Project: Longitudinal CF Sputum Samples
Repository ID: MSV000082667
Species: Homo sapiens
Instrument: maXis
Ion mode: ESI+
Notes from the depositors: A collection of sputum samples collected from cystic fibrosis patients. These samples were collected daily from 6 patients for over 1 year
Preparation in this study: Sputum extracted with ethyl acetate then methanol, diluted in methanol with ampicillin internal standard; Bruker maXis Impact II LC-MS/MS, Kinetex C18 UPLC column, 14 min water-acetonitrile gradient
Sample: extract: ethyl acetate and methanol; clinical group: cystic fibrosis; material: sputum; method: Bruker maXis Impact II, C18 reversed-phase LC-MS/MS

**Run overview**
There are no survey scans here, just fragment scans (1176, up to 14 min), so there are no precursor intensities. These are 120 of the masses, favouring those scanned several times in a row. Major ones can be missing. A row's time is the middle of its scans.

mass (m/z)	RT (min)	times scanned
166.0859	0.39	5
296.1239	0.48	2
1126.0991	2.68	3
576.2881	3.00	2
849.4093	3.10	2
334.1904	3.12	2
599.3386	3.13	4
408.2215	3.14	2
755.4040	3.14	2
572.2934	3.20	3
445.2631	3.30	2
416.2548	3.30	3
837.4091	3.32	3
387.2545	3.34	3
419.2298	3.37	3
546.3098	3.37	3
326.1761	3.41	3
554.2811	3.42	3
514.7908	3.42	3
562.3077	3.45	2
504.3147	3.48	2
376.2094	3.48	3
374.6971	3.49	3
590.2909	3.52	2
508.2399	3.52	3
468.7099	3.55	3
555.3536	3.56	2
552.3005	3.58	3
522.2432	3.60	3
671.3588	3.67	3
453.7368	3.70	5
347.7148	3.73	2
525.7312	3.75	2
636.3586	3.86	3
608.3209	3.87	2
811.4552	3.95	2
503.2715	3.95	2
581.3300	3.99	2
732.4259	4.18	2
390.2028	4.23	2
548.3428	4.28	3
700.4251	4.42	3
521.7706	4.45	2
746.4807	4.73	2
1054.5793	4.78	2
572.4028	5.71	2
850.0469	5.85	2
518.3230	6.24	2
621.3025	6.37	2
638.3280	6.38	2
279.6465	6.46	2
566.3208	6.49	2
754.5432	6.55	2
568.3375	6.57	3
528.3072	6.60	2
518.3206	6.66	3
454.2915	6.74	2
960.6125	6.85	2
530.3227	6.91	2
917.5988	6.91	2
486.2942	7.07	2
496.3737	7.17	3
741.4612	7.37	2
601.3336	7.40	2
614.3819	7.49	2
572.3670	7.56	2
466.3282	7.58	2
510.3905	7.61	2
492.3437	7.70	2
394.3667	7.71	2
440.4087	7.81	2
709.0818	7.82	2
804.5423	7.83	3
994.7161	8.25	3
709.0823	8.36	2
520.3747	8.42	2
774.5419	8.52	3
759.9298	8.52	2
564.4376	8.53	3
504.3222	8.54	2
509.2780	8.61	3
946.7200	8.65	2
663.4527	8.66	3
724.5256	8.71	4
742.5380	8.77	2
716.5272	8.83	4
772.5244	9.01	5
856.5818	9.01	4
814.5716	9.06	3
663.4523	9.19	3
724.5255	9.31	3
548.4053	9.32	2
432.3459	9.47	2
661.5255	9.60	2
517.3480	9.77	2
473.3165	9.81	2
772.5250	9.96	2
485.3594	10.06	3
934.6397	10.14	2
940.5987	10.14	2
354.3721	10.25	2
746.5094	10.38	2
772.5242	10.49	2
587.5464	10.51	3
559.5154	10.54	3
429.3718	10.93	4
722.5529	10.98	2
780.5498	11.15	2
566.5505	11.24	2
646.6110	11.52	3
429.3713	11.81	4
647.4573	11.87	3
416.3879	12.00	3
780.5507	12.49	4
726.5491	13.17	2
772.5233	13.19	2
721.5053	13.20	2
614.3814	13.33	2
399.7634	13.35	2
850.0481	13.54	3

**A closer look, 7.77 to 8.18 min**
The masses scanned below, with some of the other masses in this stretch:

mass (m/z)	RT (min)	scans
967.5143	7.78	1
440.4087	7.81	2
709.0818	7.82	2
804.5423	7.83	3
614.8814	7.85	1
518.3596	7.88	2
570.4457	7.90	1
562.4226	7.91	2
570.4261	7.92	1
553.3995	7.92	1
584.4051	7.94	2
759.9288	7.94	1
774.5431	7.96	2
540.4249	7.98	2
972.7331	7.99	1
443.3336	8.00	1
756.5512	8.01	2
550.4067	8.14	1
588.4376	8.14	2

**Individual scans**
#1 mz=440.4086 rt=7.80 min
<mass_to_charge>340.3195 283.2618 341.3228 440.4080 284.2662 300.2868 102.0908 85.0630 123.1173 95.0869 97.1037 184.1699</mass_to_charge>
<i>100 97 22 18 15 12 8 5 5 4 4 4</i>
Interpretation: Tentative composition C27H54NO3+. A better scan would help confirm this. (p = 0.70).
Peak assignments: 440.4080: C27H54NO3+ precursor; 340.3195: C21H42NO2+; 283.2618: C18H35O2+; 123.1173: C9H15+; 102.0908: C5H12NO+

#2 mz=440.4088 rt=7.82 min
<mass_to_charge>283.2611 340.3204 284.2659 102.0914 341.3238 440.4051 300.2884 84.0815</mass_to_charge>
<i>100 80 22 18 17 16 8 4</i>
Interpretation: C27H54NO3+; most likely C27H53NO3 as [M+H]+. No structure assigned.

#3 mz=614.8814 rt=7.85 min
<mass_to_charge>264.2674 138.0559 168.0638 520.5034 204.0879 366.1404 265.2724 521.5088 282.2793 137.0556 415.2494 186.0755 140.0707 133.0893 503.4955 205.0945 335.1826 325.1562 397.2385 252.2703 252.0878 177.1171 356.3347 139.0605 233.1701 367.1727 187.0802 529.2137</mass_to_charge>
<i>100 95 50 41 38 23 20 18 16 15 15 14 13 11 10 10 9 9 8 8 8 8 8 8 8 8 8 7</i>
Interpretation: By mass alone: 140.0707 C7H10NO2+.

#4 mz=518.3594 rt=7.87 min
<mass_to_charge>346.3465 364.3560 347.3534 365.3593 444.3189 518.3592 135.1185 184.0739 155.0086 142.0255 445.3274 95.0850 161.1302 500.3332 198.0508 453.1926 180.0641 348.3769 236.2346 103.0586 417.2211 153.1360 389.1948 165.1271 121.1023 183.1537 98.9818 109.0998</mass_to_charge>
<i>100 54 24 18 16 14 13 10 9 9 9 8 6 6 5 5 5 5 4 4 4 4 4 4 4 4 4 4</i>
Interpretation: Tentatively the lipid LPE O-22:3 (C27H52NO6P, [M+H]+). A better scan would help confirm this. (p = 0.69).
Peak assignments: 518.3592: C27H53NO6P+ precursor; 364.3560: C24H46NO+; 346.3465: C24H44N+; 180.0641: C9H10NO3+; 165.1271: C11H17O+; 142.0255: C2H9NO4P+; 95.0850: C7H11+

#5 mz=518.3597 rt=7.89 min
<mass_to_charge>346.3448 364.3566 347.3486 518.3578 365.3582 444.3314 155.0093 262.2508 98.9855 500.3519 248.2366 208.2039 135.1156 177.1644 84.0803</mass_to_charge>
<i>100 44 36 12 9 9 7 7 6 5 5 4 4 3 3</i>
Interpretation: C27H53NO6P+; most likely C27H52NO6P as [M+H]+. No structure assigned. (p = 0.89). Likely class: Glycerophospholipids.
Peak assignments: 518.3578: C27H53NO6P+ precursor; 364.3566: C24H46NO+; 346.3448: C24H44N+; 248.2366: C17H30N+; 155.0093: C3H8O5P+; 135.1156: C10H15+

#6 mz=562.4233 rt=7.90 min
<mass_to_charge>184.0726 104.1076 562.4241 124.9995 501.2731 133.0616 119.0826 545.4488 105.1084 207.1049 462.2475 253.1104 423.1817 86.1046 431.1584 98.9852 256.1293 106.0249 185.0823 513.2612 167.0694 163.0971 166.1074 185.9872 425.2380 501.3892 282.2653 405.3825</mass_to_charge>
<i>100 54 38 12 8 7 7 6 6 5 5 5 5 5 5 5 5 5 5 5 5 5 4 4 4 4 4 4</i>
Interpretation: C30H61NO6P+; most likely C30H60NO6P as [M+H]+. No structure assigned. A better scan would help confirm this. (p = 0.75).
Peak assignments: 562.4241: C30H61NO6P+ precursor; 256.1293: C9H23NO5P+; 184.0726: C5H15NO4P+; 167.0694: C9H11O3+; 124.9995: C2H6O4P+; 104.1076: C5H14NO+

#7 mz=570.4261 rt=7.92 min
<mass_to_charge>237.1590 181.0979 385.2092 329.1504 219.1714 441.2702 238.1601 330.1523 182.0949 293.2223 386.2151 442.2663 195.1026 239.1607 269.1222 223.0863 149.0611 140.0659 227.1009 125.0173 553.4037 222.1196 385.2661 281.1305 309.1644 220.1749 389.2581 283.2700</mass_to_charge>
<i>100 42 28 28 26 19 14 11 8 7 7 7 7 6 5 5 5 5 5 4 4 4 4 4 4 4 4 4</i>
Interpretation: Tentative composition C34H56N3O4+. This ion alone may not settle the call.

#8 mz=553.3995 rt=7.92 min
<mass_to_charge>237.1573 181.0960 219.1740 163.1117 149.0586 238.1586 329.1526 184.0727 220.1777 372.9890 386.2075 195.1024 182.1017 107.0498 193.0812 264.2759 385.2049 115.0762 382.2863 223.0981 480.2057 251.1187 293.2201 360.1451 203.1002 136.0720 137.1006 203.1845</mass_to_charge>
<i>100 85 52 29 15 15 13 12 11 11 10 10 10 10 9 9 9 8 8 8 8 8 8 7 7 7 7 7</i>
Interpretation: C34H53N2O4+; most likely C34H52N2O4 as [M+H]+. No structure assigned. (p = 0.80). Likely class: Benzene and substituted derivatives.
Peak assignments: 219.1740: C15H23O+; 181.0960: C9H13N2O2+; 163.1117: C11H15O+; 149.0586: C9H9O2+; 107.0498: C7H7O+
Structure candidates for C34H52N2O4 [M+H]+, most likely first: 0.42 Antioxidant 1024, CC(C)(C)c1cc(CCC(=O)NNC(=O)CCc2cc(C(C)(C)C)c(O)c(C(C)(C)C)c2)cc(C(C)(C)C)c1O; 0.10 CC(C)Cc1cc(CCC(=O)NNC(=O)CCc2cc(C(C)(C)C)c(O)c(C(C)(C)C)c2)cc(C(C)(C)C)c1O; 0.48 something else

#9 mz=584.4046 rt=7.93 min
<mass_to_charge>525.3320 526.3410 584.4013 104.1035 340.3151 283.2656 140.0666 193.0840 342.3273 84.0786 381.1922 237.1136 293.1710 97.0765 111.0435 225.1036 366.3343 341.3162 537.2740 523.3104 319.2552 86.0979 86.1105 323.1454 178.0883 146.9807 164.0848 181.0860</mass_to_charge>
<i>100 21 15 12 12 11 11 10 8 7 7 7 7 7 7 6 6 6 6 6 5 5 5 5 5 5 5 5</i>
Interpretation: Comes out with scan 6, and the two masses fit one molecule, C30H60NO6P, as [M+H]+ there and [M+Na]+ here. Tentatively the lipid LPC O-22:2 (C30H60NO6P, [M+Na]+). A better scan would help confirm this. (p = 0.69).
Peak assignments: 584.4013: C30H60NNaO6P+ precursor; 525.3320: C27H51NaO6P+ (loss of C3H9N); 181.0860: C10H13O3+; 146.9807: C2H5NaO4P+; 111.0435: C6H7O2+

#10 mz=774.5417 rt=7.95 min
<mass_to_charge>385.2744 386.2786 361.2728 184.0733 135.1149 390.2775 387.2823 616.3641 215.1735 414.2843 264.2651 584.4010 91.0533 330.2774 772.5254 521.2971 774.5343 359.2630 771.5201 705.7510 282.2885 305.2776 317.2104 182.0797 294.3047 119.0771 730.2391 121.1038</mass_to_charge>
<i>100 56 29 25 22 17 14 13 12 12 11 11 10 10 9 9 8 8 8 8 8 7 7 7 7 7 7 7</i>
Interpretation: Tentative composition C45H77NO7P+. (p = 0.83). Likely class: Glycerophospholipids.
Peak assignments: 774.5343: C45H77NO7P+ precursor; 390.2775: C27H36NO+; 385.2744: C28H35N+•; 361.2728: C23H37O3+; 330.2774: C22H36NO+; 317.2104: C20H29O3+; 184.0733: C5H15NO4P+; 182.0797: C9H12NO3+; 91.0533: C7H7+

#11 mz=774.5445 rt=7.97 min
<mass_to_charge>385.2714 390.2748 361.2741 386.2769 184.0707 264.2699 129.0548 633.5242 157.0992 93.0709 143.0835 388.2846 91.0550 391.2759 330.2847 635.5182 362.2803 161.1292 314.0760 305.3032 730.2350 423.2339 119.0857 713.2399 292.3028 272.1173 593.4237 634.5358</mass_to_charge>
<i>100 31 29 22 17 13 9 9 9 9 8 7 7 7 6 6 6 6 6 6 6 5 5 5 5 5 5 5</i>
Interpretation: Tentative composition C45H77NO7P+. (p = 0.81). Likely class: Glycerophospholipids. A better scan would help confirm this.
Peak assignments: 633.5242: C43H69O3+; 390.2748: C20H41NO4P+; 388.2846: C24H38NO3+; 129.0548: C6H9O3+; 119.0857: C9H11+

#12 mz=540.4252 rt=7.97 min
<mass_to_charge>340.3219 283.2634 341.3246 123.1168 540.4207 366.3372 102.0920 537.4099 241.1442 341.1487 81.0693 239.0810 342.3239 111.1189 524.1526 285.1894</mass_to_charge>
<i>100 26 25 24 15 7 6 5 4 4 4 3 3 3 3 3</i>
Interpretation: Tentative composition C31H58NO6+. A better scan would help confirm this.

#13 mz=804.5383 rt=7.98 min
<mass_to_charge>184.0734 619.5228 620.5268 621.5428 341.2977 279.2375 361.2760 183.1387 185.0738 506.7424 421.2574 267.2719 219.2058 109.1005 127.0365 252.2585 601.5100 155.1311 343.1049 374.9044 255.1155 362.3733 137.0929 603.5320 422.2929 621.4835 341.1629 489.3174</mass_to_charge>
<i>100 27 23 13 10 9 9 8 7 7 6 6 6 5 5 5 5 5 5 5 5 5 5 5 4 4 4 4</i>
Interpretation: Tentative composition C42H79NO11P+. (p = 0.59). Likely class: Glycerophospholipids.
Peak assignments: 621.5428: C39H73O5+; 621.4835: C34H70O7P+; 620.5268: C39H73O3P+•; 603.5320: C39H71O4+; 489.3174: C22H50O9P+; 421.2574: C24H37O6+; 255.1155: C20H15+; 184.0734: C5H15NO4P+; 109.1005: C8H13+

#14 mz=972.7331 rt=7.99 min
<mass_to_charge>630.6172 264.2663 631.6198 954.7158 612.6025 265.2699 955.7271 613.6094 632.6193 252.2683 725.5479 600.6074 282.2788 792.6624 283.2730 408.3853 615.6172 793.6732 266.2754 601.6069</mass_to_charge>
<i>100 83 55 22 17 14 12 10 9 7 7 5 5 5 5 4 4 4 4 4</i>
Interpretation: Composition C54H102NO13+; not identified further. A better scan would help confirm this.

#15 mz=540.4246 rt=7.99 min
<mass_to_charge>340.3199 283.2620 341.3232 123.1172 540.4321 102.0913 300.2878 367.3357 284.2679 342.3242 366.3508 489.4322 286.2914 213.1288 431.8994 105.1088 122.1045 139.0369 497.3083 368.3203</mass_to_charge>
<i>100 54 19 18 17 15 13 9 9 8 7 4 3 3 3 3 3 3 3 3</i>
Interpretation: C31H58NO6+; most likely C31H57NO6 as [M+H]+. No structure assigned. (p = 0.78).
Peak assignments: 340.3199: C21H42NO2+; 300.2878: C18H38NO2+; 283.2620: C18H35O2+; 123.1172: C9H15+; 102.0913: C5H12NO+
Structure candidates for C31H57NO6 [M+H]+, most likely first: 0.23 CCCCCCCCCCCCCCCC(=O)OCCN1C(C)(C)CC(OC(=O)CCC(=O)O)CC1(C)C (in silico); 0.77 something else

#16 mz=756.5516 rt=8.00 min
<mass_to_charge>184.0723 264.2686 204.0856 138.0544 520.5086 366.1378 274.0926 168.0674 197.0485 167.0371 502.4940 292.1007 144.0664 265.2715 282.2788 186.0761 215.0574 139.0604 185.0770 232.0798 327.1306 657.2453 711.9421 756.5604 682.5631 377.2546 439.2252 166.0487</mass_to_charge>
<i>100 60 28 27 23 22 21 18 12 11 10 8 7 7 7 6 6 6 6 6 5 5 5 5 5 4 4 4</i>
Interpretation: Lipid: PC 34:3 (C42H78NO8P, [M+H]+).
Peak assignments: 756.5604: C42H79NO8P+ precursor; 520.5086: C34H66NO2+; 282.2788: C18H36NO+; 264.2686: C18H34N+; 204.0856: C8H14NO5+; 184.0723: C5H15NO4P+; 166.0487: C8H8NO3+; 138.0544: C7H8NO2+

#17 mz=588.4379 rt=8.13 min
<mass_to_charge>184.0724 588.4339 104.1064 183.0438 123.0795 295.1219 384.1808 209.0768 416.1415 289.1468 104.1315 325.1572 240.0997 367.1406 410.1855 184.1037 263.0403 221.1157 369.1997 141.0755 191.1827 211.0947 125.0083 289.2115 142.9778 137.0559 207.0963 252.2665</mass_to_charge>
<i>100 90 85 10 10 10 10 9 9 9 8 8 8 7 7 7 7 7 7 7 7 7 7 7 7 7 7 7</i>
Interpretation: C32H63NO6P+; most likely C32H64NO7P as [M+H-H2O]+. No structure assigned. (p = 0.75). Likely class: Glycerophospholipids.
Peak assignments: 588.4339: C32H63NO6P+ precursor; 240.0997: C8H19NO5P+; 221.1157: C13H17O3+; 184.0724: C5H15NO4P+; 183.0438: C12H7O2+; 123.0795: C8H11O+; 104.1064: C5H14NO+

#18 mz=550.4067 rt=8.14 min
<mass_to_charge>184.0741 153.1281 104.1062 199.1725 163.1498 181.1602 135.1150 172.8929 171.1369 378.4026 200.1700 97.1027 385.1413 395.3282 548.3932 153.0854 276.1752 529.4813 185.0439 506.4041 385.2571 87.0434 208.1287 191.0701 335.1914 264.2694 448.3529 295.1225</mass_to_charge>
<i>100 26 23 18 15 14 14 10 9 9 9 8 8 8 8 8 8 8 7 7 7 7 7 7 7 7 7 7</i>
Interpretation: By mass alone: 104.1062 C5H14NO+, 87.0434 C4H7O2+. Often a marker: 104.1062 (choline); isomers are possible.

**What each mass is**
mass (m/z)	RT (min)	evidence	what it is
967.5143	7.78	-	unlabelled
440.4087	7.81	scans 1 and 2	probably C27H53NO3 [M+H]+
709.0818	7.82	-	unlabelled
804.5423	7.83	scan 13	tentatively C42H79NO11P+
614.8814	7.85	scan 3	unlabelled
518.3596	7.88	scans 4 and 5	tentatively LPE O-22:3, C27H52NO6P [M+H]+
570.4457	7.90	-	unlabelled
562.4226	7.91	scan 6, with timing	probably [M+H]+ of the molecule that gives 584.4051 (tentatively LPC O-22:2)
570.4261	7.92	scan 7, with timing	probably [M+NH4]+ of the molecule that gives 553.3995 (C34H52N2O4)
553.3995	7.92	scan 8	probably C34H52N2O4 [M+H]+
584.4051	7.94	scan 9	tentatively LPC O-22:2, C30H60NO6P [M+Na]+
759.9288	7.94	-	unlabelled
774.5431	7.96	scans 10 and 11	tentatively C45H77NO7P+
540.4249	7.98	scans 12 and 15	probably C31H57NO6 [M+H]+
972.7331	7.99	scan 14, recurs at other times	probably C54H102NO13+ (perhaps background, or a peak's tail)
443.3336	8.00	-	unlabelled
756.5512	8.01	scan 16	PC 34:3, C42H78NO8P [M+H]+
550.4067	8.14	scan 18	unlabelled
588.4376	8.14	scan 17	probably C32H64NO7P [M+H-H2O]+

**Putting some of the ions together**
- At 7.92 min, 2 masses probably come from one molecule, C34H52N2O4: 553.3995 [M+H]+ and 570.4261 [M+NH4]+.
- At 7.94 min, 2 masses probably come from one molecule, tentatively LPC O-22:2 (C30H60NO6P): 584.4051 [M+Na]+ and 562.4226 [M+H]+.